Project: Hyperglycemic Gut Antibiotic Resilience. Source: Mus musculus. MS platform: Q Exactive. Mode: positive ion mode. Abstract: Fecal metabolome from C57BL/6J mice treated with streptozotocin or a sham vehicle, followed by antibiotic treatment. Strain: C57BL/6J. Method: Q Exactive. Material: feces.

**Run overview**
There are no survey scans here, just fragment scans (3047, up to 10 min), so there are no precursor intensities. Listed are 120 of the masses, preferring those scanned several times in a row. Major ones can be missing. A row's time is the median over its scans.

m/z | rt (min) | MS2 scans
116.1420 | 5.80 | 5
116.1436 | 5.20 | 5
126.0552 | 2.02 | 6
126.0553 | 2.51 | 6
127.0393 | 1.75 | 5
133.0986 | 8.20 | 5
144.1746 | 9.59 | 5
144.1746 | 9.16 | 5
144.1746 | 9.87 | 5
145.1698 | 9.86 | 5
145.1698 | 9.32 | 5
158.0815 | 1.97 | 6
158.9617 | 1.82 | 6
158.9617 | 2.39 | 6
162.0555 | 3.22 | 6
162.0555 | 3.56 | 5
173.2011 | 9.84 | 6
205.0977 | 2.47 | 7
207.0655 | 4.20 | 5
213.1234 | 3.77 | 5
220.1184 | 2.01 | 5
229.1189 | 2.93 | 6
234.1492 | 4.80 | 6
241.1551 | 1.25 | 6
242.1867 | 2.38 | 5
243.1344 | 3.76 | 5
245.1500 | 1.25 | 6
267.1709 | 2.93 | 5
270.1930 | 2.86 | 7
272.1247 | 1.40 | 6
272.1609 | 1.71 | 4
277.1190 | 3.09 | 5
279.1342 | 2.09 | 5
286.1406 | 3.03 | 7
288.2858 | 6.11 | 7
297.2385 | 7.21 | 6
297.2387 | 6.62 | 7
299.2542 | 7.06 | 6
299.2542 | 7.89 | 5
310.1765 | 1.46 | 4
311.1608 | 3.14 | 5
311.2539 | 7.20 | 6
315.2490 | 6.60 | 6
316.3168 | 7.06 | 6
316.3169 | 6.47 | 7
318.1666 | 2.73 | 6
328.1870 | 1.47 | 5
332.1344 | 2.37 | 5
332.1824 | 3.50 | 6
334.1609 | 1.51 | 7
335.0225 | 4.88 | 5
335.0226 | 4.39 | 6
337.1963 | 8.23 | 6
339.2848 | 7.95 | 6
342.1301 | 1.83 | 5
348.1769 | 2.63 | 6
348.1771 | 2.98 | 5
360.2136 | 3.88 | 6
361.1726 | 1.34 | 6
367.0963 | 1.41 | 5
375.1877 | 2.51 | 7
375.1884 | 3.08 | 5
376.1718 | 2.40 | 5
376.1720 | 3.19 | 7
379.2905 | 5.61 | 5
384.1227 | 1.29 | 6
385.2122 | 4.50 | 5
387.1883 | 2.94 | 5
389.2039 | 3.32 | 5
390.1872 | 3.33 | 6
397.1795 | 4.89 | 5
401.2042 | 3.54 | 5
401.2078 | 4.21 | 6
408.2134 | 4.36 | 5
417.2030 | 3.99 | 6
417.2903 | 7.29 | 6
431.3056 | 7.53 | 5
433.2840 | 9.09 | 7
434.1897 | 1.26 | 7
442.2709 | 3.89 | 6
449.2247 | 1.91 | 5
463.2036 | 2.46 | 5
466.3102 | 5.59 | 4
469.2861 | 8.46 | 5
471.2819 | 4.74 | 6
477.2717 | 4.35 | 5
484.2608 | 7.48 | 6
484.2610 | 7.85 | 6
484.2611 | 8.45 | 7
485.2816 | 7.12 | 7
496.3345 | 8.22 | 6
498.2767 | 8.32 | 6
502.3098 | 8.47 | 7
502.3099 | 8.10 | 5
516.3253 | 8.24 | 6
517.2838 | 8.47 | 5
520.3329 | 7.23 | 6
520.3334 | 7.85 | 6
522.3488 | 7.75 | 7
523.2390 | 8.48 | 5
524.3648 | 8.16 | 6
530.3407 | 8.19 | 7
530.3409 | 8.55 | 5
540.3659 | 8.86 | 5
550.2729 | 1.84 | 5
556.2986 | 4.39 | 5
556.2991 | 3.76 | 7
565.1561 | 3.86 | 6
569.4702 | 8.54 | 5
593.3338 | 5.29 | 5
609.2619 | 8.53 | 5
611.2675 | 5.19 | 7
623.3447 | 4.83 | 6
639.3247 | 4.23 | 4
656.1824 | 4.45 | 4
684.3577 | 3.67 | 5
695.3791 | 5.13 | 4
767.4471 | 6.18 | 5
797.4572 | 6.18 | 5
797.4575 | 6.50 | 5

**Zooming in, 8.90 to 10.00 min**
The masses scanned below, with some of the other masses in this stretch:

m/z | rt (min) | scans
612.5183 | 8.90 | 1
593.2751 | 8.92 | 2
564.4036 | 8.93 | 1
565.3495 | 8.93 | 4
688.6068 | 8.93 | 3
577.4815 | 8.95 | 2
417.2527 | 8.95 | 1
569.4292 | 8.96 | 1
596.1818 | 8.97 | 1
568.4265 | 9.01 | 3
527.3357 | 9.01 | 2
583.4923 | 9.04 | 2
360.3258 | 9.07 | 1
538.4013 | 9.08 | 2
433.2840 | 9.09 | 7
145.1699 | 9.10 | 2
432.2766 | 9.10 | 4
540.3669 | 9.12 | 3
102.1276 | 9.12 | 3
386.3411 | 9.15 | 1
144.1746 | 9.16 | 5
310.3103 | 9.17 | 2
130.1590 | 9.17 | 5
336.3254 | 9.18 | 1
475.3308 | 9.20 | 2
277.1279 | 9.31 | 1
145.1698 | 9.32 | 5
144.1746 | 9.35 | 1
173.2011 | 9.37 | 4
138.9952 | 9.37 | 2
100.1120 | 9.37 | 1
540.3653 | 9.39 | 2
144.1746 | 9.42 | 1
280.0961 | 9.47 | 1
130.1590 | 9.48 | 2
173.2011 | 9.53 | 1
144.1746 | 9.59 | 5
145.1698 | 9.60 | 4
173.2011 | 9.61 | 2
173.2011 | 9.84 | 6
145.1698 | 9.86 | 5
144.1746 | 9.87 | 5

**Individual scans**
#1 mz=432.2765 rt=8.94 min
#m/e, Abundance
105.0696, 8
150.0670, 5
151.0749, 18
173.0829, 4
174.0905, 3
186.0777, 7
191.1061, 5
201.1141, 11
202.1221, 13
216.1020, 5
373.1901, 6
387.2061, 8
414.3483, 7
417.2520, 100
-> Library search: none. No confident formula. Fragments with one fitting formula: 105.0696 C8H9+.

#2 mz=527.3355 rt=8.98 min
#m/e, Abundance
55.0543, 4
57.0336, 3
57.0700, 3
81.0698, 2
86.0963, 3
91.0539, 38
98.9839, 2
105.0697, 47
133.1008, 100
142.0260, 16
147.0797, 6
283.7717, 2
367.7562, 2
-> Ion formula probably C32H47O6+. Estimated probability 0.78.
Peak formulas, by exact mass: 147.0797 = C10H11O+; 142.0260 = C6H6O4+•; 133.1008 = C10H13+; 105.0697 = C8H9+; 91.0539 = C7H7+; 55.0543 = C4H7+

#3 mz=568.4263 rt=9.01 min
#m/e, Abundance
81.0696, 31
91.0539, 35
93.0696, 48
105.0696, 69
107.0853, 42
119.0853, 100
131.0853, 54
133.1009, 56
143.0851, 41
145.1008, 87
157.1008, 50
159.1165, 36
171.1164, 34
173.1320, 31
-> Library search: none. Formula candidates: C38H54N3O+, score 0.26. Fragments with one fitting formula: 173.1320 C13H17+, 171.1164 C13H15+, 159.1165 C12H15+, 157.1008 C12H13+, 145.1008 C11H13+, 143.0851 C11H11+, 133.1009 C10H13+, 131.0853 C10H11+, 119.0853 C9H11+, 107.0853 C8H11+, 105.0696 C8H9+, 93.0696 C7H9+, 91.0539 C7H7+, 81.0696 C6H9+.

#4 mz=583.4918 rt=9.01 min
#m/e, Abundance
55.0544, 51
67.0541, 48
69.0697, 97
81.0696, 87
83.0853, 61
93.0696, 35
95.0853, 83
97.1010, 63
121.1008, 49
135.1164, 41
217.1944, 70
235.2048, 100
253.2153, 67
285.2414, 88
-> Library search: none. Formula candidates: C35H67O6+, score 0.42. Fragments with one fitting formula: 135.1164 C10H15+, 121.1008 C9H13+, 97.1010 C7H13+, 95.0853 C7H11+, 93.0696 C7H9+, 83.0853 C6H11+, 81.0696 C6H9+, 69.0697 C5H9+, 67.0541 C5H7+, 55.0544 C4H7+.

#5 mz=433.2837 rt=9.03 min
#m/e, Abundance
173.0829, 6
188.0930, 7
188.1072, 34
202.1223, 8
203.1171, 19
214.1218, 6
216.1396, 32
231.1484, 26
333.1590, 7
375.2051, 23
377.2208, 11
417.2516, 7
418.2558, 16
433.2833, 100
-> [M+H]+ of C28H36N2O2, probably CCOc1ccc2c(c1)C(C)=CC(C)(C)N2c1cc(OCC)cc2c1NC(C)(C)C=C2C. Estimated probability 0.79. Likely class: Quinolines and derivatives.
Ranked candidates for C28H36N2O2 [M+H]+: 0.79 CCOc1ccc2c(c1)C(C)=CC(C)(C)N2c1cc(OCC)cc2c1NC(C)(C)C=C2C; 0.21 none of these
Peak formulas, by exact mass: 433.2833 = C28H37N2O2+ (precursor); 377.2208 = C24H29N2O2+ (C4H8 lost); 375.2051 = C24H27N2O2+ (C4H10 lost); 333.1590 = C21H21N2O2+; 231.1484 = C14H19N2O+; 214.1218 = C14H16NO+; 203.1171 = C12H15N2O+; 202.1223 = C13H16NO+; 188.1072 = C12H14NO+; 173.0829 = C11H11NO+•

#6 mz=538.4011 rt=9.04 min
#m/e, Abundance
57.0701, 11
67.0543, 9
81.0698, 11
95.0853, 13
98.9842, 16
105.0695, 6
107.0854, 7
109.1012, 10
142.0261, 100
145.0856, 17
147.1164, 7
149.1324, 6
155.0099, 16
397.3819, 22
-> C31H56NO4P, [M+H]+: CCC(CCC(C)C1CCC2C3CC=C4CC(OP(=O)(O)OCCN)CCC4(C)C3CCC12C)C(C)C or an isomer (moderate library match).
Peak formulas, by exact mass: 397.3819 = C29H49+; 149.1324 = C11H17+; 147.1164 = C11H15+; 142.0261 = C2H9NO4P+; 109.1012 = C8H13+; 107.0854 = C8H11+; 105.0695 = C8H9+; 95.0853 = C7H11+; 81.0698 = C6H9+; 67.0543 = C5H7+

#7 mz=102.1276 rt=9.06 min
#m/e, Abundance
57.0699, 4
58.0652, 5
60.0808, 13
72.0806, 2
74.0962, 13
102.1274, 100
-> Ion formula C6H16N+; adduct and structure open. Estimated probability 1.00. Likely class: Organonitrogen compounds.
Peak formulas, by exact mass: 102.1274 = C6H16N+ (precursor); 74.0962 = C4H12N+ (C2H4 lost); 72.0806 = C4H10N+ (C2H6 lost); 60.0808 = C3H10N+ (C3H6 lost); 58.0652 = C3H8N+ (C3H8 lost); 57.0699 = C4H9+ (C2H7N lost)

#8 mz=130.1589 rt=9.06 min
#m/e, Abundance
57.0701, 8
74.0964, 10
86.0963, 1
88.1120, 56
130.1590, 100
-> Ion formula C8H20N+; adduct and structure open. Estimated probability 1.00. Likely class: Organonitrogen compounds.
Peak formulas, by exact mass: 130.1590 = C8H20N+ (precursor); 88.1120 = C5H14N+ (C3H6 lost); 74.0964 = C4H12N+ (C4H8 lost); 57.0701 = C4H9+ (C4H11N lost)

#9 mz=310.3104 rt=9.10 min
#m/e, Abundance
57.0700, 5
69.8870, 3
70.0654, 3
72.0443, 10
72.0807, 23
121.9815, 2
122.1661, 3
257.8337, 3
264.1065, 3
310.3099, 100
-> C20H40NO+; most likely C20H39NO as [M+H]+. No structure assigned. Estimated probability 0.96.
Ranked candidates for C20H39NO [M+H]+: 0.49 1-Hexadecanoylpyrrolidine, CCCCCCCCCCCCCCCC(=O)N1CCCC1; 0.51 none of these
Peak formulas, by exact mass: 310.3099 = C20H40NO+ (precursor); 72.0807 = C4H10N+; 72.0443 = C3H6NO+; 70.0654 = C4H8N+; 57.0700 = C4H9+

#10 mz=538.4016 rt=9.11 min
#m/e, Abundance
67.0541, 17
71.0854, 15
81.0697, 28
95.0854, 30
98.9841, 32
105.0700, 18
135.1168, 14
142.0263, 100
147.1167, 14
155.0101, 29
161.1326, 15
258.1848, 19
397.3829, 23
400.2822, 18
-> [M+H]+ of C31H56NO4P; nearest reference CCC(CCC(C)C1CCC2C3CC=C4CC(OP(=O)(O)OCCN)CCC4(C)C3CCC12C)C(C)C, or a close isomer.
Peak formulas, by exact mass: 397.3829 = C29H49+; 161.1326 = C12H17+; 147.1167 = C11H15+; 142.0263 = C2H9NO4P+; 135.1168 = C10H15+; 105.0700 = C8H9+; 95.0854 = C7H11+; 81.0697 = C6H9+; 71.0854 = C5H11+; 67.0541 = C5H7+

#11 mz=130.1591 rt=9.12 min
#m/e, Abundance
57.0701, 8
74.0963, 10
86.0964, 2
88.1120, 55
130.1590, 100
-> Ion formula C8H20N+; adduct and structure open. Estimated probability 1.00. Likely class: Organonitrogen compounds.
Peak formulas, by exact mass: 130.1590 = C8H20N+ (precursor); 88.1120 = C5H14N+ (C3H6 lost); 74.0963 = C4H12N+ (C4H8 lost); 57.0701 = C4H9+ (C4H11N lost)

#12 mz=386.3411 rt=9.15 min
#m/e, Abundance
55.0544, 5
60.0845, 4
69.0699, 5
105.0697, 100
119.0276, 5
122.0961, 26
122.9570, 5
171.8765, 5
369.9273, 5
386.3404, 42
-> Tentatively the lipid FA 18:1 amide of phenethylamine (C26H43NO, [M+H]+). Estimated probability 0.51.
Peak formulas, by exact mass: 386.3404 = C26H44NO+ (precursor); 122.0961 = C8H12N+; 105.0697 = C8H9+; 69.0699 = C5H9+; 55.0544 = C4H7+

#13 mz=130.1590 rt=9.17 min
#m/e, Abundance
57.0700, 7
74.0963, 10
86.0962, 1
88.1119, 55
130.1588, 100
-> Ion formula C8H20N+; adduct and structure open. Estimated probability 1.00. Likely class: Organonitrogen compounds.
Peak formulas, by exact mass: 130.1588 = C8H20N+ (precursor); 88.1119 = C5H14N+ (C3H6 lost); 74.0963 = C4H12N+ (C4H8 lost); 57.0700 = C4H9+ (C4H11N lost)

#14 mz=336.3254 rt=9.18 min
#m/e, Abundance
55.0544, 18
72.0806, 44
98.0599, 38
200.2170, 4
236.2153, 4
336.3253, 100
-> C22H42NO+; most likely C22H41NO as [M+H]+. No structure assigned. Estimated probability 0.96. Likely class: Pyrrolidines.
Peak formulas, by exact mass: 336.3253 = C22H42NO+ (precursor); 98.0599 = C5H8NO+; 72.0806 = C4H10N+; 55.0544 = C4H7+

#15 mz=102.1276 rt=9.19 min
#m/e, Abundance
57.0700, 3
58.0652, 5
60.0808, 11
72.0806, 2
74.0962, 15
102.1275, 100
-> Ion formula C6H16N+; adduct and structure open. Estimated probability 1.00. Likely class: Organonitrogen compounds.
Peak formulas, by exact mass: 102.1275 = C6H16N+ (precursor); 74.0962 = C4H12N+ (C2H4 lost); 72.0806 = C4H10N+ (C2H6 lost); 60.0808 = C3H10N+ (C3H6 lost); 58.0652 = C3H8N+ (C3H8 lost); 57.0700 = C4H9+ (C2H7N lost)

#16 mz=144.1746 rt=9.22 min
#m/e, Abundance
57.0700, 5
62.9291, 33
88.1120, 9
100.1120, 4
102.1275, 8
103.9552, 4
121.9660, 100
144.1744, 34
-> Ion formula probably C9H22N+. Much of the strong signal is not assigned to this ion.

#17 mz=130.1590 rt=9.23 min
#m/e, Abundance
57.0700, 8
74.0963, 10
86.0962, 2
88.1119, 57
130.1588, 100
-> Ion formula C8H20N+; adduct and structure open. Estimated probability 1.00. Likely class: Organonitrogen compounds.
Peak formulas, by exact mass: 130.1588 = C8H20N+ (precursor); 88.1119 = C5H14N+ (C3H6 lost); 74.0963 = C4H12N+ (C4H8 lost); 57.0700 = C4H9+ (C4H11N lost)

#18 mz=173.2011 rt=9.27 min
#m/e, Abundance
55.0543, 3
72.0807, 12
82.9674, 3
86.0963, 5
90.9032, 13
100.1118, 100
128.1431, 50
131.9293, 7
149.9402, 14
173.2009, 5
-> C10H25N2+; most likely C10H24N2 as [M+H]+. No structure assigned. Estimated probability 0.99. Likely class: Organonitrogen compounds.
Peak formulas, by exact mass: 173.2009 = C10H25N2+ (precursor); 128.1431 = C8H18N+ (C2H7N lost); 100.1118 = C6H14N+ (C4H11N lost); 86.0963 = C5H12N+ (C5H13N lost); 72.0807 = C4H10N+

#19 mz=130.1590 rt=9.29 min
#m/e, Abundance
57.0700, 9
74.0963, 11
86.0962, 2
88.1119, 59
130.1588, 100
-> Ion formula C8H20N+; adduct and structure open. Estimated probability 1.00. Likely class: Organonitrogen compounds.
Peak formulas, by exact mass: 130.1588 = C8H20N+ (precursor); 88.1119 = C5H14N+ (C3H6 lost); 74.0963 = C4H12N+ (C4H8 lost); 57.0700 = C4H9+ (C4H11N lost)

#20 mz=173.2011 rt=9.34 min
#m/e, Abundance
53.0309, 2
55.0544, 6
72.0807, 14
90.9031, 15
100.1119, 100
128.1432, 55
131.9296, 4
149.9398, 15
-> C10H25N2+; most likely C10H24N2 as [M+H]+. No structure assigned. Estimated probability 0.98. Likely class: Organonitrogen compounds.
Peak formulas, by exact mass: 128.1432 = C8H18N+ (C2H7N lost); 100.1119 = C6H14N+ (C4H11N lost); 72.0807 = C4H10N+; 55.0544 = C4H7+

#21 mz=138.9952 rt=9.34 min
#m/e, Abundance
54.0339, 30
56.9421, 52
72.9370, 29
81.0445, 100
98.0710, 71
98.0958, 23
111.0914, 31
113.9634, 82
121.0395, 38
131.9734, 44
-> Likely inorganic or metal-containing ion. A better scan would help confirm this. Estimated probability 0.78.

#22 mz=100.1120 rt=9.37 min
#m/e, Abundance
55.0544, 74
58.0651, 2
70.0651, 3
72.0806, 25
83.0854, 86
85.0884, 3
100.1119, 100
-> Ion formula C6H14N+; adduct and structure open. Estimated probability 1.00. Likely class: Organonitrogen compounds.
Peak formulas, by exact mass: 100.1119 = C6H14N+ (precursor); 83.0854 = C6H11+ (NH3 lost); 72.0806 = C4H10N+ (C2H4 lost); 55.0544 = C4H7+ (C2H7N lost)

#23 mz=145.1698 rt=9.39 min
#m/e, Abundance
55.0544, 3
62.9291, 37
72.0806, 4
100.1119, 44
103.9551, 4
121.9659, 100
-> C8H21N2+; most likely C8H20N2 as [M+H]+. No structure assigned. Much of the strong signal is not assigned to this ion.

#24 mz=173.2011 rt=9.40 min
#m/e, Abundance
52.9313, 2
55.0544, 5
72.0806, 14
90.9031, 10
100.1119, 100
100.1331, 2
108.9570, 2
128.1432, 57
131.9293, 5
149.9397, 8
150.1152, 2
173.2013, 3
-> C10H25N2+; most likely C10H24N2 as [M+H]+. No structure assigned. Estimated probability 0.98. Likely class: Organonitrogen compounds.
Peak formulas, by exact mass: 173.2013 = C10H25N2+ (precursor); 128.1432 = C8H18N+ (C2H7N lost); 100.1119 = C6H14N+ (C4H11N lost); 72.0806 = C4H10N+; 55.0544 = C4H7+

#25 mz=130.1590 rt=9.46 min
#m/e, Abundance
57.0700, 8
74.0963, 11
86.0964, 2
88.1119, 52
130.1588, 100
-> Ion formula C8H20N+; adduct and structure open. Estimated probability 1.00. Likely class: Organonitrogen compounds.
Peak formulas, by exact mass: 130.1588 = C8H20N+ (precursor); 88.1119 = C5H14N+ (C3H6 lost); 74.0963 = C4H12N+ (C4H8 lost); 57.0700 = C4H9+ (C4H11N lost)

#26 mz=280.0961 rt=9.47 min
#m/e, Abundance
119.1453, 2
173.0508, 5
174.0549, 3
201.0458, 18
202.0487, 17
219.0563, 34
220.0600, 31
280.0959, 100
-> Likely calcium adduct ion: CaC11H18N3O3+. Estimated probability 0.67.

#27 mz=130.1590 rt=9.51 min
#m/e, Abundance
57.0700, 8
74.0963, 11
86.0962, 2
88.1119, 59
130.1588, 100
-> Ion formula C8H20N+; adduct and structure open. Estimated probability 1.00. Likely class: Organonitrogen compounds.
Peak formulas, by exact mass: 130.1588 = C8H20N+ (precursor); 88.1119 = C5H14N+ (C3H6 lost); 74.0963 = C4H12N+ (C4H8 lost); 57.0700 = C4H9+ (C4H11N lost)

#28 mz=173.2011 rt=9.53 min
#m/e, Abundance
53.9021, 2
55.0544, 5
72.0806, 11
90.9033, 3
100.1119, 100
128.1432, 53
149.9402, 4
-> C10H25N2+; most likely C10H24N2 as [M+H]+. No structure assigned. Estimated probability 0.98. Likely class: Organonitrogen compounds.
Peak formulas, by exact mass: 128.1432 = C8H18N+ (C2H7N lost); 100.1119 = C6H14N+ (C4H11N lost); 72.0806 = C4H10N+; 55.0544 = C4H7+

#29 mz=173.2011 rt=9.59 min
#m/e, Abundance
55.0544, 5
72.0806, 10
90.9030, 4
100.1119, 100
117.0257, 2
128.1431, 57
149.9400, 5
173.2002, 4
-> C10H25N2+; most likely C10H24N2 as [M+H]+. No structure assigned. Estimated probability 0.98. Likely class: Organonitrogen compounds.
Peak formulas, by exact mass: 173.2002 = C10H25N2+ (precursor); 128.1431 = C8H18N+ (C2H7N lost); 100.1119 = C6H14N+ (C4H11N lost); 72.0806 = C4H10N+; 55.0544 = C4H7+

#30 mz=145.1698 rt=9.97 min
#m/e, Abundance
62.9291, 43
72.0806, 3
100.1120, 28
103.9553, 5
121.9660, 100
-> C8H21N2+; most likely C8H20N2 as [M+H]+. No structure assigned. Much of the strong signal is not assigned to this ion.

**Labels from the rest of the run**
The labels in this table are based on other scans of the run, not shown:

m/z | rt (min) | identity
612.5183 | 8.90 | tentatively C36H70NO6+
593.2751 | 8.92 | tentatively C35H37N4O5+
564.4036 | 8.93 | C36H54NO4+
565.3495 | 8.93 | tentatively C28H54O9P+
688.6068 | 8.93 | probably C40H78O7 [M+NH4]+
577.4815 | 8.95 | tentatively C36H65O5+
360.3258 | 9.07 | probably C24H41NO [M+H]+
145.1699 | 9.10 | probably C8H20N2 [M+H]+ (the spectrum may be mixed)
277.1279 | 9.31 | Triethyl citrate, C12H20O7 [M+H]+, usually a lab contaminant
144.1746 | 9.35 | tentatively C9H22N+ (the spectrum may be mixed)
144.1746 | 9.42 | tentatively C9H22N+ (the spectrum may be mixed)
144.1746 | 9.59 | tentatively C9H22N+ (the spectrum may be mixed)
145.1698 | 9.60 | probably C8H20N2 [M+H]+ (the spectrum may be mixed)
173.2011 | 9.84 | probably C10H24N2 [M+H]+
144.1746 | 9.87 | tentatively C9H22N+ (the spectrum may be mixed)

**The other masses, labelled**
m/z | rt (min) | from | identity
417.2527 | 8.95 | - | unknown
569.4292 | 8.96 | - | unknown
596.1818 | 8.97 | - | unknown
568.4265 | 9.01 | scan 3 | unknown
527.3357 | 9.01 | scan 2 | tentatively C32H47O6+
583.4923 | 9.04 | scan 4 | unknown
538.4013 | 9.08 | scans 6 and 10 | tentatively CCC(CCC(C)C1CCC2C3CC=C4CC(OP(=O)(O)OCCN)CCC4(C)C3CCC12C)C(C)C or an isomer, C31H56NO4P [M+H]+
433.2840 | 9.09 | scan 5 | likely CCOc1ccc2c(c1)C(C)=CC(C)(C)N2c1cc(OCC)cc2c1NC(C)(C)C=C2C, C28H36N2O2 [M+H]+, usually a lab contaminant
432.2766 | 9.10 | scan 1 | unknown
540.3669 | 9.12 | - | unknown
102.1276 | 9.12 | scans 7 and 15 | C6H16N+
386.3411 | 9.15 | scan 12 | tentatively FA 18:1 amide of phenethylamine, C26H43NO [M+H]+
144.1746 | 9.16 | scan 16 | tentatively C9H22N+ (the spectrum may be mixed)
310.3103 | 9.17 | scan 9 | probably C20H39NO [M+H]+
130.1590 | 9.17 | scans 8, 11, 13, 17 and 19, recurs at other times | C8H20N+ (perhaps background, or a peak's tail)
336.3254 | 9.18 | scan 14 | probably C22H41NO [M+H]+
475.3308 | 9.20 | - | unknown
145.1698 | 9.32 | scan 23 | probably C8H20N2 [M+H]+ (the spectrum may be mixed)
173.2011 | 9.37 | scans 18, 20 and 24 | probably C10H24N2 [M+H]+
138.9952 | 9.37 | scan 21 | probably an inorganic or metal-containing ion
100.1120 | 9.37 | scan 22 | C6H14N+
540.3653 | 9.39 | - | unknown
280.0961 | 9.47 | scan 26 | probably a calcium adduct ion
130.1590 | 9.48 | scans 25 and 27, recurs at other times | C8H20N+ (perhaps background, or a peak's tail)
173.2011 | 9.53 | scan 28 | probably C10H24N2 [M+H]+
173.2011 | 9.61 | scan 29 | probably C10H24N2 [M+H]+
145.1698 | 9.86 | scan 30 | probably C8H20N2 [M+H]+ (the spectrum may be mixed)